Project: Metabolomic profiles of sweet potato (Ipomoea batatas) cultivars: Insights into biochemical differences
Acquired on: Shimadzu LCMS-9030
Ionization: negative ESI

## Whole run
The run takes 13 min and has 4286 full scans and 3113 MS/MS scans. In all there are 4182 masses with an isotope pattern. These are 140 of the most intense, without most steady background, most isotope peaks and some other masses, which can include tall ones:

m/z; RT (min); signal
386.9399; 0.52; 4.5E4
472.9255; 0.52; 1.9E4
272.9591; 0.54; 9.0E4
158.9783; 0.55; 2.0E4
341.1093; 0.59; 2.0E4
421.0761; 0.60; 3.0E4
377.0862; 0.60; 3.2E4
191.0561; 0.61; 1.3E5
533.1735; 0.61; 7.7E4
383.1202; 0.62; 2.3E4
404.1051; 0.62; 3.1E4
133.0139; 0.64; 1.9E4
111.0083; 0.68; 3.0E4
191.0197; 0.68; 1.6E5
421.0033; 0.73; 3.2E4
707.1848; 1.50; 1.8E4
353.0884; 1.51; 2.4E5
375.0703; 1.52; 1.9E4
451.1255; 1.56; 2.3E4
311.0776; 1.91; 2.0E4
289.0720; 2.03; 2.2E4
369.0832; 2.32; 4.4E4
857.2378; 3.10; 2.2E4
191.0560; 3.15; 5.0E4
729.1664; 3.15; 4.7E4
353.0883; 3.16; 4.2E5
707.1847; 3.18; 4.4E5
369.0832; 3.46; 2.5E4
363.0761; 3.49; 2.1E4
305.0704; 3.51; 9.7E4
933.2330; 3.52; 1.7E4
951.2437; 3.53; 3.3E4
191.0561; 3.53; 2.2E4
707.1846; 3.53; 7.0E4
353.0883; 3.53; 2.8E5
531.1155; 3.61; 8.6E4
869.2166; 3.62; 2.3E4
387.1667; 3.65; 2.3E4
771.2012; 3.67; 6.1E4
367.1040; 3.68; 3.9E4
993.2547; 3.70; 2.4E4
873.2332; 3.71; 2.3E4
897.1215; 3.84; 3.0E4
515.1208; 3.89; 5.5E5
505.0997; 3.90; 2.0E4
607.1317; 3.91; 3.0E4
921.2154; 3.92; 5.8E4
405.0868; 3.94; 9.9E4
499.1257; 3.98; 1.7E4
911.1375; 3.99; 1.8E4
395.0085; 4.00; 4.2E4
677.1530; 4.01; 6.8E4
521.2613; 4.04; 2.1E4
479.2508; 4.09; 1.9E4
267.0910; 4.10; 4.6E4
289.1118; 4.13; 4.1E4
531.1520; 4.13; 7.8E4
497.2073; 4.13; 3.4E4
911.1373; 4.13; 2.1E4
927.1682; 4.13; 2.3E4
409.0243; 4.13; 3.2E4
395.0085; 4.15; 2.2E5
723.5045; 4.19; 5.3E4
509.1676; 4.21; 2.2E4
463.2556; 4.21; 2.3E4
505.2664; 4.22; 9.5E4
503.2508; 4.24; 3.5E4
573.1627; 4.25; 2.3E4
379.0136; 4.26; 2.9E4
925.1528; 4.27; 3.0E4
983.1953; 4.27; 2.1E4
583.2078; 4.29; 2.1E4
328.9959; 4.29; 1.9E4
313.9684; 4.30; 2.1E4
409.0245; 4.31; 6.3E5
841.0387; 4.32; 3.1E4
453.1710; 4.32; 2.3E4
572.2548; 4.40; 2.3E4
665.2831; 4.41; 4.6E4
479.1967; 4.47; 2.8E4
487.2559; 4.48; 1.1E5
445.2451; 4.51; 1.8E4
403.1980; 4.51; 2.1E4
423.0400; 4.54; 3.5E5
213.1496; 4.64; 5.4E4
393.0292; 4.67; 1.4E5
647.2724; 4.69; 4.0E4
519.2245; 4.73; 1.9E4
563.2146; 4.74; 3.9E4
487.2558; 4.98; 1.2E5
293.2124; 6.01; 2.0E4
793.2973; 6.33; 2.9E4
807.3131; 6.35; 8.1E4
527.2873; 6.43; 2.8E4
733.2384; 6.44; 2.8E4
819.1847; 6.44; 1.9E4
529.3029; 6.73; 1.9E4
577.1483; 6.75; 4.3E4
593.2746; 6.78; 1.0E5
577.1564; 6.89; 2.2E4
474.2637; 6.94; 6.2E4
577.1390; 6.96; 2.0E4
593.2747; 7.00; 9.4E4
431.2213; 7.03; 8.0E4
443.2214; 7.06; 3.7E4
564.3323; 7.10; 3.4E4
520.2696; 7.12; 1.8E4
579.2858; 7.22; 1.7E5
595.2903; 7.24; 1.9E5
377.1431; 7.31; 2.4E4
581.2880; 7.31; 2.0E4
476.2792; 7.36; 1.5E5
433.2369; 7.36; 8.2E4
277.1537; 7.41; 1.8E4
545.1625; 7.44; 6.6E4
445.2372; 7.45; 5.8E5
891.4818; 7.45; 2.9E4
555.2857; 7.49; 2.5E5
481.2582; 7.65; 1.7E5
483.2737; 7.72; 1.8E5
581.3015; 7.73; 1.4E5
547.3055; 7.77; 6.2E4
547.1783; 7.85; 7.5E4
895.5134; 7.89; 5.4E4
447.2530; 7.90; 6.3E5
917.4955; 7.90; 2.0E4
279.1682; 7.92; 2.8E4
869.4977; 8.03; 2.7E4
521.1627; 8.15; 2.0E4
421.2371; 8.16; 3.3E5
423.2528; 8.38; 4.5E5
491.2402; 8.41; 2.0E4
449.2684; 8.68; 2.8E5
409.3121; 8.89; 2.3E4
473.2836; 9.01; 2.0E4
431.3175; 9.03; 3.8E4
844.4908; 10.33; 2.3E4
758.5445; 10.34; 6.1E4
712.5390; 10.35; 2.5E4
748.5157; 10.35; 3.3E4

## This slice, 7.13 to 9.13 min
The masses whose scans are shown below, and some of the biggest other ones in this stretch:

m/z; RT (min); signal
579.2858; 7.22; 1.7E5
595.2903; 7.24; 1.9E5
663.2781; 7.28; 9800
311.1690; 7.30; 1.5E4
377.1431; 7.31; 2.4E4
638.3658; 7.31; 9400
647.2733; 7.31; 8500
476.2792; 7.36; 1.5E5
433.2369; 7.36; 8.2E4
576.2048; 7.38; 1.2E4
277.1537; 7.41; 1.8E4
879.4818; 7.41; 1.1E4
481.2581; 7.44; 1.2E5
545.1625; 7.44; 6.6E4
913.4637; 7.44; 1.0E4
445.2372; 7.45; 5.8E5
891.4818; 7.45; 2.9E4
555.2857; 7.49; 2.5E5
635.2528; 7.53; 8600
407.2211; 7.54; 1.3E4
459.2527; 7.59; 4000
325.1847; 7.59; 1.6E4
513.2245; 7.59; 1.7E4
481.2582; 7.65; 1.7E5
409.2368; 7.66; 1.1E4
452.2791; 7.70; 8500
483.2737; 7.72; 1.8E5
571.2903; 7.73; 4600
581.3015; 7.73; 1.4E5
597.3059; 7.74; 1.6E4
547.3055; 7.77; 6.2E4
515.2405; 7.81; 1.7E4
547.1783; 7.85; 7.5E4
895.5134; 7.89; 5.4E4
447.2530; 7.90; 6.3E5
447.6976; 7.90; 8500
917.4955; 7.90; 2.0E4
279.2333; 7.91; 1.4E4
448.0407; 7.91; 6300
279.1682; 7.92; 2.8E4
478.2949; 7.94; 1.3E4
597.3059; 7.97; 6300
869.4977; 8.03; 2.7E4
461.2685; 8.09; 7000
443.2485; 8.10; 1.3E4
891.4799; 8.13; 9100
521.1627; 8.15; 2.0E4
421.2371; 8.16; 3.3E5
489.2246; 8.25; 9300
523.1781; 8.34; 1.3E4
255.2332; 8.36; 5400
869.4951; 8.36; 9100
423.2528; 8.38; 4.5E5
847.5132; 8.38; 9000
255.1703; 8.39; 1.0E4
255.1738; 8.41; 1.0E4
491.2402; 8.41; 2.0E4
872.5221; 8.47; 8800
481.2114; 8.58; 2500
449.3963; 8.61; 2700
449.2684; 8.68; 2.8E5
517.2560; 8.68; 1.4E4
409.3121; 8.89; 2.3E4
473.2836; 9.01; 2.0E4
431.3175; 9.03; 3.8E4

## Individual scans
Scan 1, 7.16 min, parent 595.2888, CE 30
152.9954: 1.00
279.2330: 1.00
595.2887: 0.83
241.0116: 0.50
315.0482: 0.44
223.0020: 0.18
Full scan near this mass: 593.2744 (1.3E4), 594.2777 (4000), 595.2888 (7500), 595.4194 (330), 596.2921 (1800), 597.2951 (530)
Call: Level 3: LPI 18:2 | C27H49O12P | [M-H]-.
Peaks: 152.9954 = C3H6O5P-; 241.0116 = C6H10O8P-; 279.2330 = C18H31O2-; 315.0482 = C9H16O10P-; 595.2887 = C27H48O12P- (precursor)

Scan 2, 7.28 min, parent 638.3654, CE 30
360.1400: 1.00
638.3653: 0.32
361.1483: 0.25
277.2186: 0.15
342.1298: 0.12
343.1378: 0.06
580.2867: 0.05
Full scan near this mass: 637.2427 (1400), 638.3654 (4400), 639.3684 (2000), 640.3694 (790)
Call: Tentative formulas, best first: C30H57NO11P-, score 0.21. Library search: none.

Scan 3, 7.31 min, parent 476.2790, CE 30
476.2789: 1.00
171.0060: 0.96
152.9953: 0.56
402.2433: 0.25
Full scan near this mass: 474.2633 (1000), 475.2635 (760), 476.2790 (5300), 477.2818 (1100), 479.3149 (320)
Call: Composition C23H43NO7P-; not identified further. Confidence 0.99. Class: Glycerophospholipids.
Peaks: 152.9953 = C3H6O5P-; 171.0060 = C3H8O6P-; 476.2789 = C23H43NO7P- (precursor)

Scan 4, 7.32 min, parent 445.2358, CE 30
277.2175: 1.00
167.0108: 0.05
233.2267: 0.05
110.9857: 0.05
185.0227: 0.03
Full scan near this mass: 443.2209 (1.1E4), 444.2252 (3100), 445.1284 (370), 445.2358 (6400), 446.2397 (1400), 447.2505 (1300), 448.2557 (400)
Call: Likely formula C22H39O7P ([M-H]-, ion C22H38O7P-). Confidence 0.97. Class: Glycerophospholipids.
Peaks: 110.9857 = CH4O4P-; 167.0108 = C4H8O5P-; 233.2267 = C17H29-; 277.2175 = C18H29O2-
Possible structures for C22H39O7P [M-H]- (probability): CCC=CCC=CCC=CCCCCCCCC(=O)OCC(O)COP(=O)(O)OC (in silico), p=0.13; CCC=CCC=CCC=CCCCCCCCC(=O)OC(CO)COP(=O)(O)OC (in silico), p=0.04; other, p=0.83

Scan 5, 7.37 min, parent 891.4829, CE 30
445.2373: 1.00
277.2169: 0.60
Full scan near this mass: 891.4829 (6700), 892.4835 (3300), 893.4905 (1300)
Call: Elutes with scan 4, and the two masses fit one molecule, C22H39O7P, as [M-H]- there and [2M-H]- here. The ion is then C44H77O14P2-.
Peaks: 277.2169 = C18H29O2-

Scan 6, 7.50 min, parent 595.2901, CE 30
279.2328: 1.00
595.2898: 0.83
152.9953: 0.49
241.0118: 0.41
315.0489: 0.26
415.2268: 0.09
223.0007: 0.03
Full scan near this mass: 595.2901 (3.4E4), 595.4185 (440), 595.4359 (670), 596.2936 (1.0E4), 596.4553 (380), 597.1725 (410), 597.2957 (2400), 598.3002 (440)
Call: Lipid: LPI 18:2 (C27H49O12P, [M-H]-).
Peaks: 152.9953 = C3H6O5P-; 241.0118 = C6H10O8P-; 279.2328 = C18H31O2-; 415.2268 = C21H36O6P-; 595.2898 = C27H48O12P- (precursor)

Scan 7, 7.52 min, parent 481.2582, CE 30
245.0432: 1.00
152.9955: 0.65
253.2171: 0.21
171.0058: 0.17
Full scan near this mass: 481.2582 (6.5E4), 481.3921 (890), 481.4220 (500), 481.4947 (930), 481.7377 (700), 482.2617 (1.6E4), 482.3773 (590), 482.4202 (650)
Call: Level 3: LPG 16:1 | C22H43O9P | [M-H]-.
Peaks: 152.9955 = C3H6O5P-; 171.0058 = C3H8O6P-; 245.0432 = C6H14O8P-; 253.2171 = C16H29O2-

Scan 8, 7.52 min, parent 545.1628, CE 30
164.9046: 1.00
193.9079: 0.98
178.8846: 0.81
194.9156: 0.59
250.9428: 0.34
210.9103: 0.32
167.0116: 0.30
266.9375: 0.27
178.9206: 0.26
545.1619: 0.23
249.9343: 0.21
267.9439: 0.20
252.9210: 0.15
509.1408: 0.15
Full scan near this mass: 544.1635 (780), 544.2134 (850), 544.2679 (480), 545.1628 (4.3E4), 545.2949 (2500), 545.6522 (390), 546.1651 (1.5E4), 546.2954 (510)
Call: Precursor loses 2 H2O to 509.1408. No confident formula. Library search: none.

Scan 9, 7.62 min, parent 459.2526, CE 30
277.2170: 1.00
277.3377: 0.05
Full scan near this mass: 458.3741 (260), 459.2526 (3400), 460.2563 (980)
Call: Likely formula C23H41O7P ([M-H]-, ion C23H40O7P-). A better scan would help confirm this. Confidence 0.75.
Peaks: 277.2170 = C18H29O2-
Possible structures for C23H41O7P [M-H]- (probability): CCCCCC=CCC=CCC=CCCCCC(=O)OCC(O)COP(=O)(O)OCC, p=0.26; CCC=CCC=CCC=CCCCCCCCC(=O)OCC(O)COP(=O)(O)OCC, p=0.14; other, p=0.60

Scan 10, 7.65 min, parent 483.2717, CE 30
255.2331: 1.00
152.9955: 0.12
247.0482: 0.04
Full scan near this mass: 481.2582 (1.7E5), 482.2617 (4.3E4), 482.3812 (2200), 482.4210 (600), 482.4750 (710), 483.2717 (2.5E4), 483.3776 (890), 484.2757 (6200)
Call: Lipid: LPG 16:0 (C22H45O9P, [M-H]-).
Peaks: 152.9955 = C3H6O5P-; 255.2331 = C16H31O2-

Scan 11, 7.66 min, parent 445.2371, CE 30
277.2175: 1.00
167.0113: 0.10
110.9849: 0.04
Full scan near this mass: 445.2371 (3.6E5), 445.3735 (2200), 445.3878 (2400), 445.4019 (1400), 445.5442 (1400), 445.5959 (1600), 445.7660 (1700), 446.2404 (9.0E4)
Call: Likely formula C22H39O7P ([M-H]-, ion C22H38O7P-). Confidence 0.97. Class: Glycerophospholipids.
Peaks: 110.9849 = CH4O4P-; 167.0113 = C4H8O5P-; 277.2175 = C18H29O2-
Possible structures for C22H39O7P [M-H]- (probability): CCC=CCC=CCC=CCCCCCCCC(=O)OCC(O)COP(=O)(O)OC (in silico), p=0.13; CCC=CCC=CCC=CCCCCCCCC(=O)OC(CO)COP(=O)(O)OC (in silico), p=0.04; other, p=0.83

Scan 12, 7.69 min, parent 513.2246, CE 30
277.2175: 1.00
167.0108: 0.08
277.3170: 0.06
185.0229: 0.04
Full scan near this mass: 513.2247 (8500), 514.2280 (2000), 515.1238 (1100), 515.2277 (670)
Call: Likely formula C22H39O7P ([M-H+HCOONa]-, ion C23H39NaO9P-). Confidence 0.91. Class: Glycerophospholipids. This ion alone may not settle the call.
Peaks: 277.2175 = C18H29O2-

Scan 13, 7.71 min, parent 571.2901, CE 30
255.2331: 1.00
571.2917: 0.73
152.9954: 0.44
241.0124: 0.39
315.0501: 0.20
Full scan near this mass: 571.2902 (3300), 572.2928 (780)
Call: Composition C25H48O12P-; not identified further. Confidence 1.00. Class: Glycerophospholipids.
Peaks: 152.9954 = C3H6O5P-; 241.0124 = C6H10O8P-; 255.2331 = C16H31O2-; 571.2917 = C25H48O12P- (precursor)

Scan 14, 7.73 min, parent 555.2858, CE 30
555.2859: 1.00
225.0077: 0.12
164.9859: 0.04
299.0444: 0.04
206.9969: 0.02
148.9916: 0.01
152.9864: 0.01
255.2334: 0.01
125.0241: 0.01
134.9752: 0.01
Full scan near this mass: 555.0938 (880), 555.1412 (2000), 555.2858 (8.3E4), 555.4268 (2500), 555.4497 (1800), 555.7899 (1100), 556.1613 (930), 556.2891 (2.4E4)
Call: Composition C25H47O11S-; not identified further. Confidence 0.99. Class: Glycerolipids.
Peaks: 125.0241 = C6H5O3-; 134.9752 = C3H3O4S-; 148.9916 = C4H5O4S-; 152.9864 = C3H5O5S-; 164.9859 = C4H5O5S-; 206.9969 = C6H7O6S-; 225.0077 = C6H9O7S-; 255.2334 = C16H31O2-; 299.0444 = C9H15O9S-; 555.2859 = C25H47O11S- (precursor)

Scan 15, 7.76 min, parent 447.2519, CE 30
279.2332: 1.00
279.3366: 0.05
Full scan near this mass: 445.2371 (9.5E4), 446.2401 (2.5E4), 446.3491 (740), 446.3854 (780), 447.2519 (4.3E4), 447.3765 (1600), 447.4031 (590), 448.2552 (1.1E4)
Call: [M-H]- of C22H41O7P; a weak lead is CCCCCC=CCC=CCCCCCCCC(=O)OCC(O)COP(=O)(O)OC or something close to it. Confidence 0.56. Class: Glycerophospholipids.
Peaks: 279.2332 = C18H31O2-

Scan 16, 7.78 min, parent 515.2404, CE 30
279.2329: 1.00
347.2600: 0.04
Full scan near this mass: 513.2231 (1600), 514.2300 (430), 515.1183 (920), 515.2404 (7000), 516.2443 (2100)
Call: Comes out with scan 15, and the two masses fit one molecule, C22H41O7P, as [M-H]- there and [M-H+HCOONa]- here. That would make the ion C23H41NaO9P-.
Peaks: 279.2329 = C18H31O2-

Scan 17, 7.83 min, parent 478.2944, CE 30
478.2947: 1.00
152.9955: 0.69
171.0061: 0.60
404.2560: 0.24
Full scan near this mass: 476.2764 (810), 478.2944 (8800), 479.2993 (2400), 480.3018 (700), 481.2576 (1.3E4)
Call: Composition C23H45NO7P-; not identified further. Confidence 0.98. Class: Glycerophospholipids.
Peaks: 152.9955 = C3H6O5P-; 171.0061 = C3H8O6P-; 404.2560 = C20H39NO5P- (loss of C3H6O2); 478.2947 = C23H45NO7P- (precursor)

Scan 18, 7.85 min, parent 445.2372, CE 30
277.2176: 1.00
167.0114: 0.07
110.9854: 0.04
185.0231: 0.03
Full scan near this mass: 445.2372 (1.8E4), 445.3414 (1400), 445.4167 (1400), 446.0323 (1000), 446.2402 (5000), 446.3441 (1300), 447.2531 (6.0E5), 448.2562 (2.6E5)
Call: Likely formula C22H39O7P ([M-H]-, ion C22H38O7P-). Confidence 0.96. Class: Glycerophospholipids.
Peaks: 110.9854 = CH4O4P-; 167.0114 = C4H8O5P-; 277.2176 = C18H29O2-
Possible structures for C22H39O7P [M-H]- (probability): CCC=CCC=CCC=CCCCCCCCC(=O)OCC(O)COP(=O)(O)OC (in silico), p=0.13; CCC=CCC=CCC=CCCCCCCCC(=O)OC(CO)COP(=O)(O)OC (in silico), p=0.04; other, p=0.83

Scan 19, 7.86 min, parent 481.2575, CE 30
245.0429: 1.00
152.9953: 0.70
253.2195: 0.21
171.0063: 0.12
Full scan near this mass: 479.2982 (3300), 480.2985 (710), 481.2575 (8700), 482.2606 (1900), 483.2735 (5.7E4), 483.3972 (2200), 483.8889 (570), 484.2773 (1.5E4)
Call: Composition C22H42O9P-; not identified further. Confidence 1.00. Class: Glycerophospholipids.
Peaks: 152.9953 = C3H6O5P-; 171.0063 = C3H8O6P-; 245.0429 = C6H14O8P-

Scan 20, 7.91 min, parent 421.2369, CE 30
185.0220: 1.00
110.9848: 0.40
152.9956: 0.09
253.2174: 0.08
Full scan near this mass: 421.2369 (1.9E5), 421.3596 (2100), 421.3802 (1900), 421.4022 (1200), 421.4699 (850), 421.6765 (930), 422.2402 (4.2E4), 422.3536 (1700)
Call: Likely formula C20H39O7P ([M-H]-, ion C20H38O7P-). Confidence 0.92. Class: Glycerophospholipids.
Peaks: 110.9848 = CH4O4P-; 152.9956 = C3H6O5P-; 185.0220 = C4H10O6P-; 253.2174 = C16H29O2-
Possible structures for C20H39O7P [M-H]- (probability): CCCCCCC=CCCCCCCCC(=O)OCC(O)COP(=O)(O)OC (in silico), p=0.17; other, p=0.83

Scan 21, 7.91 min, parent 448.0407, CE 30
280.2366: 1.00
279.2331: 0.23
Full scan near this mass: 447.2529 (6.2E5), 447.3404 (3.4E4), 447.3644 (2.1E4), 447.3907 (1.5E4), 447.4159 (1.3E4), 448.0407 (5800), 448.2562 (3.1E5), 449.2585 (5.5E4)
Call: Reads as multiply charged ion. This ion alone may not settle the call. Confidence 0.90. The spectrum may be mixed.

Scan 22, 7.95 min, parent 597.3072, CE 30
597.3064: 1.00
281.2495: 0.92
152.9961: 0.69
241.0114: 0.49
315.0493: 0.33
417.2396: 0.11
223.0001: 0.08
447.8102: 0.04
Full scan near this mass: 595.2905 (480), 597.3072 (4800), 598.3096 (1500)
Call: Lipid: LPI 18:1 (C27H51O12P, [M-H]-).
Peaks: 152.9961 = C3H6O5P-; 223.0001 = C6H8O7P-; 241.0114 = C6H10O8P-; 281.2495 = C18H33O2-; 417.2396 = C21H38O6P-; 597.3064 = C27H50O12P- (precursor)

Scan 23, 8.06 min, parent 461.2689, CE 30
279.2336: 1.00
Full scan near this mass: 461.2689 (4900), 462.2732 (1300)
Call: Likely formula C23H43O7P ([M-H]-, ion C23H42O7P-). Confidence 0.99. Class: Glycerophospholipids.
Peaks: 279.2336 = C18H31O2-
Possible structures for C23H43O7P [M-H]- (probability): CCCCCC=CCC=CCCCCCCCC(=O)OCC(O)COP(=O)(O)OCC, p=0.50; CCCCCC=CCC=CCCCCCCCC(=O)OC(CO)COP(=O)(O)OCC (in silico), p=0.04; other, p=0.46

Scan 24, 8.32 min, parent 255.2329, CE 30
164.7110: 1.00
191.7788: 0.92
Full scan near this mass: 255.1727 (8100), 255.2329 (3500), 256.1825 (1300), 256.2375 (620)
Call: Composition C16H31O2-; not identified further. Possibly formed in the source. Some main peaks are unassigned, so the spectrum may be mixed. The spectrum may be mixed.

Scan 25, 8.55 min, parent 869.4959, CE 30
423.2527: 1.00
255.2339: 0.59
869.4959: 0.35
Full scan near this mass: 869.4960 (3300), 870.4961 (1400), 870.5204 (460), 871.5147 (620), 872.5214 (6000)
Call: Tentatively the lipid PI 34:2 (C43H79O13P, [M+Cl]-). This ion alone may not settle the call. Confidence 0.69.
Peaks: 255.2339 = C16H31O2-; 869.4959 = C43H79ClO13P- (precursor)

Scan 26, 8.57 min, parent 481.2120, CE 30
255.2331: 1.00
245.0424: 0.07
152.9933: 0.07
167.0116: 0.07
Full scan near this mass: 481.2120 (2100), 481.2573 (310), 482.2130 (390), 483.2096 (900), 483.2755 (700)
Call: Tentative composition C22H39ClO7P-. This ion alone may not settle the call. Confidence 0.51.
Peaks: 255.2331 = C16H31O2-

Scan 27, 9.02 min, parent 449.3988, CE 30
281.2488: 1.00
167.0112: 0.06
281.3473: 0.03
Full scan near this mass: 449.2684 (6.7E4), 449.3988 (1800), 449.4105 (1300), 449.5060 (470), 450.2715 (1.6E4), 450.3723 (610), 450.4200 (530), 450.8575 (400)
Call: Tentative formulas, best first: C29H53O3-, score 0.20. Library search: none. The spectrum may be mixed.

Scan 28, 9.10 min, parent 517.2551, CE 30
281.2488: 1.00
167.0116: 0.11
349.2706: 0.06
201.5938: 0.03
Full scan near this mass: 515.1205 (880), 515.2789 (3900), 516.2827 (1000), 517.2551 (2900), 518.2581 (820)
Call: Likely formula C22H43O7P ([M-H+HCOONa]-, ion C23H43NaO9P-). This ion alone may not settle the call. Confidence 0.76.
Peaks: 281.2488 = C18H33O2-; 349.2706 = C20H38NaO3-

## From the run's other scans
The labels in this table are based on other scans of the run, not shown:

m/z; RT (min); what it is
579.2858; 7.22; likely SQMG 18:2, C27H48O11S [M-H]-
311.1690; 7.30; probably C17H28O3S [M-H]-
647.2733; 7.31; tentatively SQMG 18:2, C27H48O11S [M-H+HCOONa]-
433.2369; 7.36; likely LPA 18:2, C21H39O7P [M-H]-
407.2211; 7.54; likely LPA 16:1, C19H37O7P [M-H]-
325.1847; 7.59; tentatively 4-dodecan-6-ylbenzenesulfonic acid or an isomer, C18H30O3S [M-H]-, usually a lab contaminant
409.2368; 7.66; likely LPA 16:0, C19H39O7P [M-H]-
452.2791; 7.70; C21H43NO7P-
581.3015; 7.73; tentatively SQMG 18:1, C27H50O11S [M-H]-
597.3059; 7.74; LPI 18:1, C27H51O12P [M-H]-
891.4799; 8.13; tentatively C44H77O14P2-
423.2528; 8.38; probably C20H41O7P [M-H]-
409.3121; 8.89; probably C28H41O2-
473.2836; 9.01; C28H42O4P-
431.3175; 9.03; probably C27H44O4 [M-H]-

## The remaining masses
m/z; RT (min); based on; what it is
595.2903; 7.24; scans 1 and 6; LPI 18:2, C27H49O12P [M-H]-
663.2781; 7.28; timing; probably [M-H+HCOONa]- of the molecule that gives 595.2903 (LPI 18:2)
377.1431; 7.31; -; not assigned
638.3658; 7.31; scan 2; not assigned
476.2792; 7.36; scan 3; C23H43NO7P-
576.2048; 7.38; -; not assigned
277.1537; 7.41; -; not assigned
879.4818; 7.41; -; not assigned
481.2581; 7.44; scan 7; LPG 16:1, C22H43O9P [M-H]-
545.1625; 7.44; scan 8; not assigned
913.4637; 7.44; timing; probably [2M+Na-2H]- of the molecule that gives 445.2372 (C22H39O7P)
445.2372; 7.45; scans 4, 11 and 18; probably C22H39O7P [M-H]-
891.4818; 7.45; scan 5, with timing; probably [2M-H]- of the molecule that gives 445.2372 (C22H39O7P)
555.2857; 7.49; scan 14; C25H47O11S-
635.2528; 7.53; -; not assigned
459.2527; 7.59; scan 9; probably C23H41O7P [M-H]-
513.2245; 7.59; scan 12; probably C22H39O7P [M-H+HCOONa]-
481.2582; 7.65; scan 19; C22H42O9P-
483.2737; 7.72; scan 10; LPG 16:0, C22H45O9P [M-H]-
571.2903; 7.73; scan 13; C25H48O12P-
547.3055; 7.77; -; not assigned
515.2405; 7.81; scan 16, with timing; probably [M-H+HCOONa]- of the molecule that gives 447.2530 (tentatively CCCCCC=CCC=CCCCCCCCC(=O)OCC(O)COP(=O)(O)OC or an isomer)
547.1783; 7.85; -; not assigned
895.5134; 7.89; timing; probably [2M-H]- of the molecule that gives 447.2530 (tentatively CCCCCC=CCC=CCCCCCCCC(=O)OCC(O)COP(=O)(O)OC or an isomer)
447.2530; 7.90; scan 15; tentatively CCCCCC=CCC=CCCCCCCCC(=O)OCC(O)COP(=O)(O)OC or an isomer, C22H41O7P [M-H]-
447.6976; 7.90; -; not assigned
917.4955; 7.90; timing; probably [2M+Na-2H]- of the molecule that gives 447.2530 (tentatively CCCCCC=CCC=CCCCCCCCC(=O)OCC(O)COP(=O)(O)OC or an isomer)
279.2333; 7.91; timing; probably an in-source fragment of the molecule that gives 447.2530 (tentatively CCCCCC=CCC=CCCCCCCCC(=O)OCC(O)COP(=O)(O)OC or an isomer)
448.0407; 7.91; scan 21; probably a multiply charged ion
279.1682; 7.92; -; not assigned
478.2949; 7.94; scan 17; C23H45NO7P-
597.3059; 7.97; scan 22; LPI 18:1, C27H51O12P [M-H]-
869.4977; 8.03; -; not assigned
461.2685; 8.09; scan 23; probably C23H43O7P [M-H]-
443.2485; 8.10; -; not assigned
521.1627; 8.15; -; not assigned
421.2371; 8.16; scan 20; probably C20H39O7P [M-H]-
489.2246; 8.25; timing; probably [M-H+HCOONa]- of the molecule that gives 421.2371 (C20H39O7P)
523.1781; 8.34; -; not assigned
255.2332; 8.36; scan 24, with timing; C16H31O2-, probably an in-source fragment of the molecule that gives 869.4951 (tentatively PI 34:2)
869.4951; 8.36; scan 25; tentatively PI 34:2, C43H79O13P [M+Cl]-
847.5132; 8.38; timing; probably [2M-H]- of the molecule that gives 423.2528 (C20H41O7P)
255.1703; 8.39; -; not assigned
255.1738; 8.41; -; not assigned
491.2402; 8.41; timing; probably [M-H+HCOONa]- of the molecule that gives 423.2528 (C20H41O7P)
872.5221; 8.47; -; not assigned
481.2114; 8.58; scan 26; tentatively C22H39ClO7P-
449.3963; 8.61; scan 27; not assigned
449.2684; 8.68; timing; probably [M-H]- of the molecule that gives 517.2560 (C22H43O7P)
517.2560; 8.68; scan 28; probably C22H43O7P [M-H+HCOONa]-

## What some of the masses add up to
- At 7.24 min, 2 masses probably come from one molecule, LPI 18:2 (C27H49O12P): 595.2903 [M-H]- and 663.2781 [M-H+HCOONa]-.
- At 7.45 min, 3 masses probably come from one molecule, C22H39O7P: 445.2372 [M-H]-, 891.4818 [2M-H]- and 913.4637 [2M+Na-2H]-.
- At 7.90 min, 5 masses probably come from one molecule, tentatively CCCCCC=CCC=CCCCCCCCC(=O)OCC(O)COP(=O)(O)OC or an isomer (C22H41O7P): 447.2530 [M-H]-, 515.2405 [M-H+HCOONa]-, 895.5134 [2M-H]-, 917.4955 [2M+Na-2H]- and 279.2333 fragment.
- At 8.16 min, 2 masses probably come from one molecule, C20H39O7P: 421.2371 [M-H]- and 489.2246 [M-H+HCOONa]-.
- At 8.36 min, 2 masses probably come from one molecule, tentatively PI 34:2 (C43H79O13P): 869.4951 [M+Cl]- and 255.2332 fragment.
- At 8.38 min, 3 masses probably come from one molecule, C20H41O7P: 423.2528 [M-H]-, 491.2402 [M-H+HCOONa]- and 847.5132 [2M-H]-.
- At 8.68 min, 2 masses probably come from one molecule, C22H43O7P: 517.2560 [M-H+HCOONa]- and 449.2684 [M-H]-.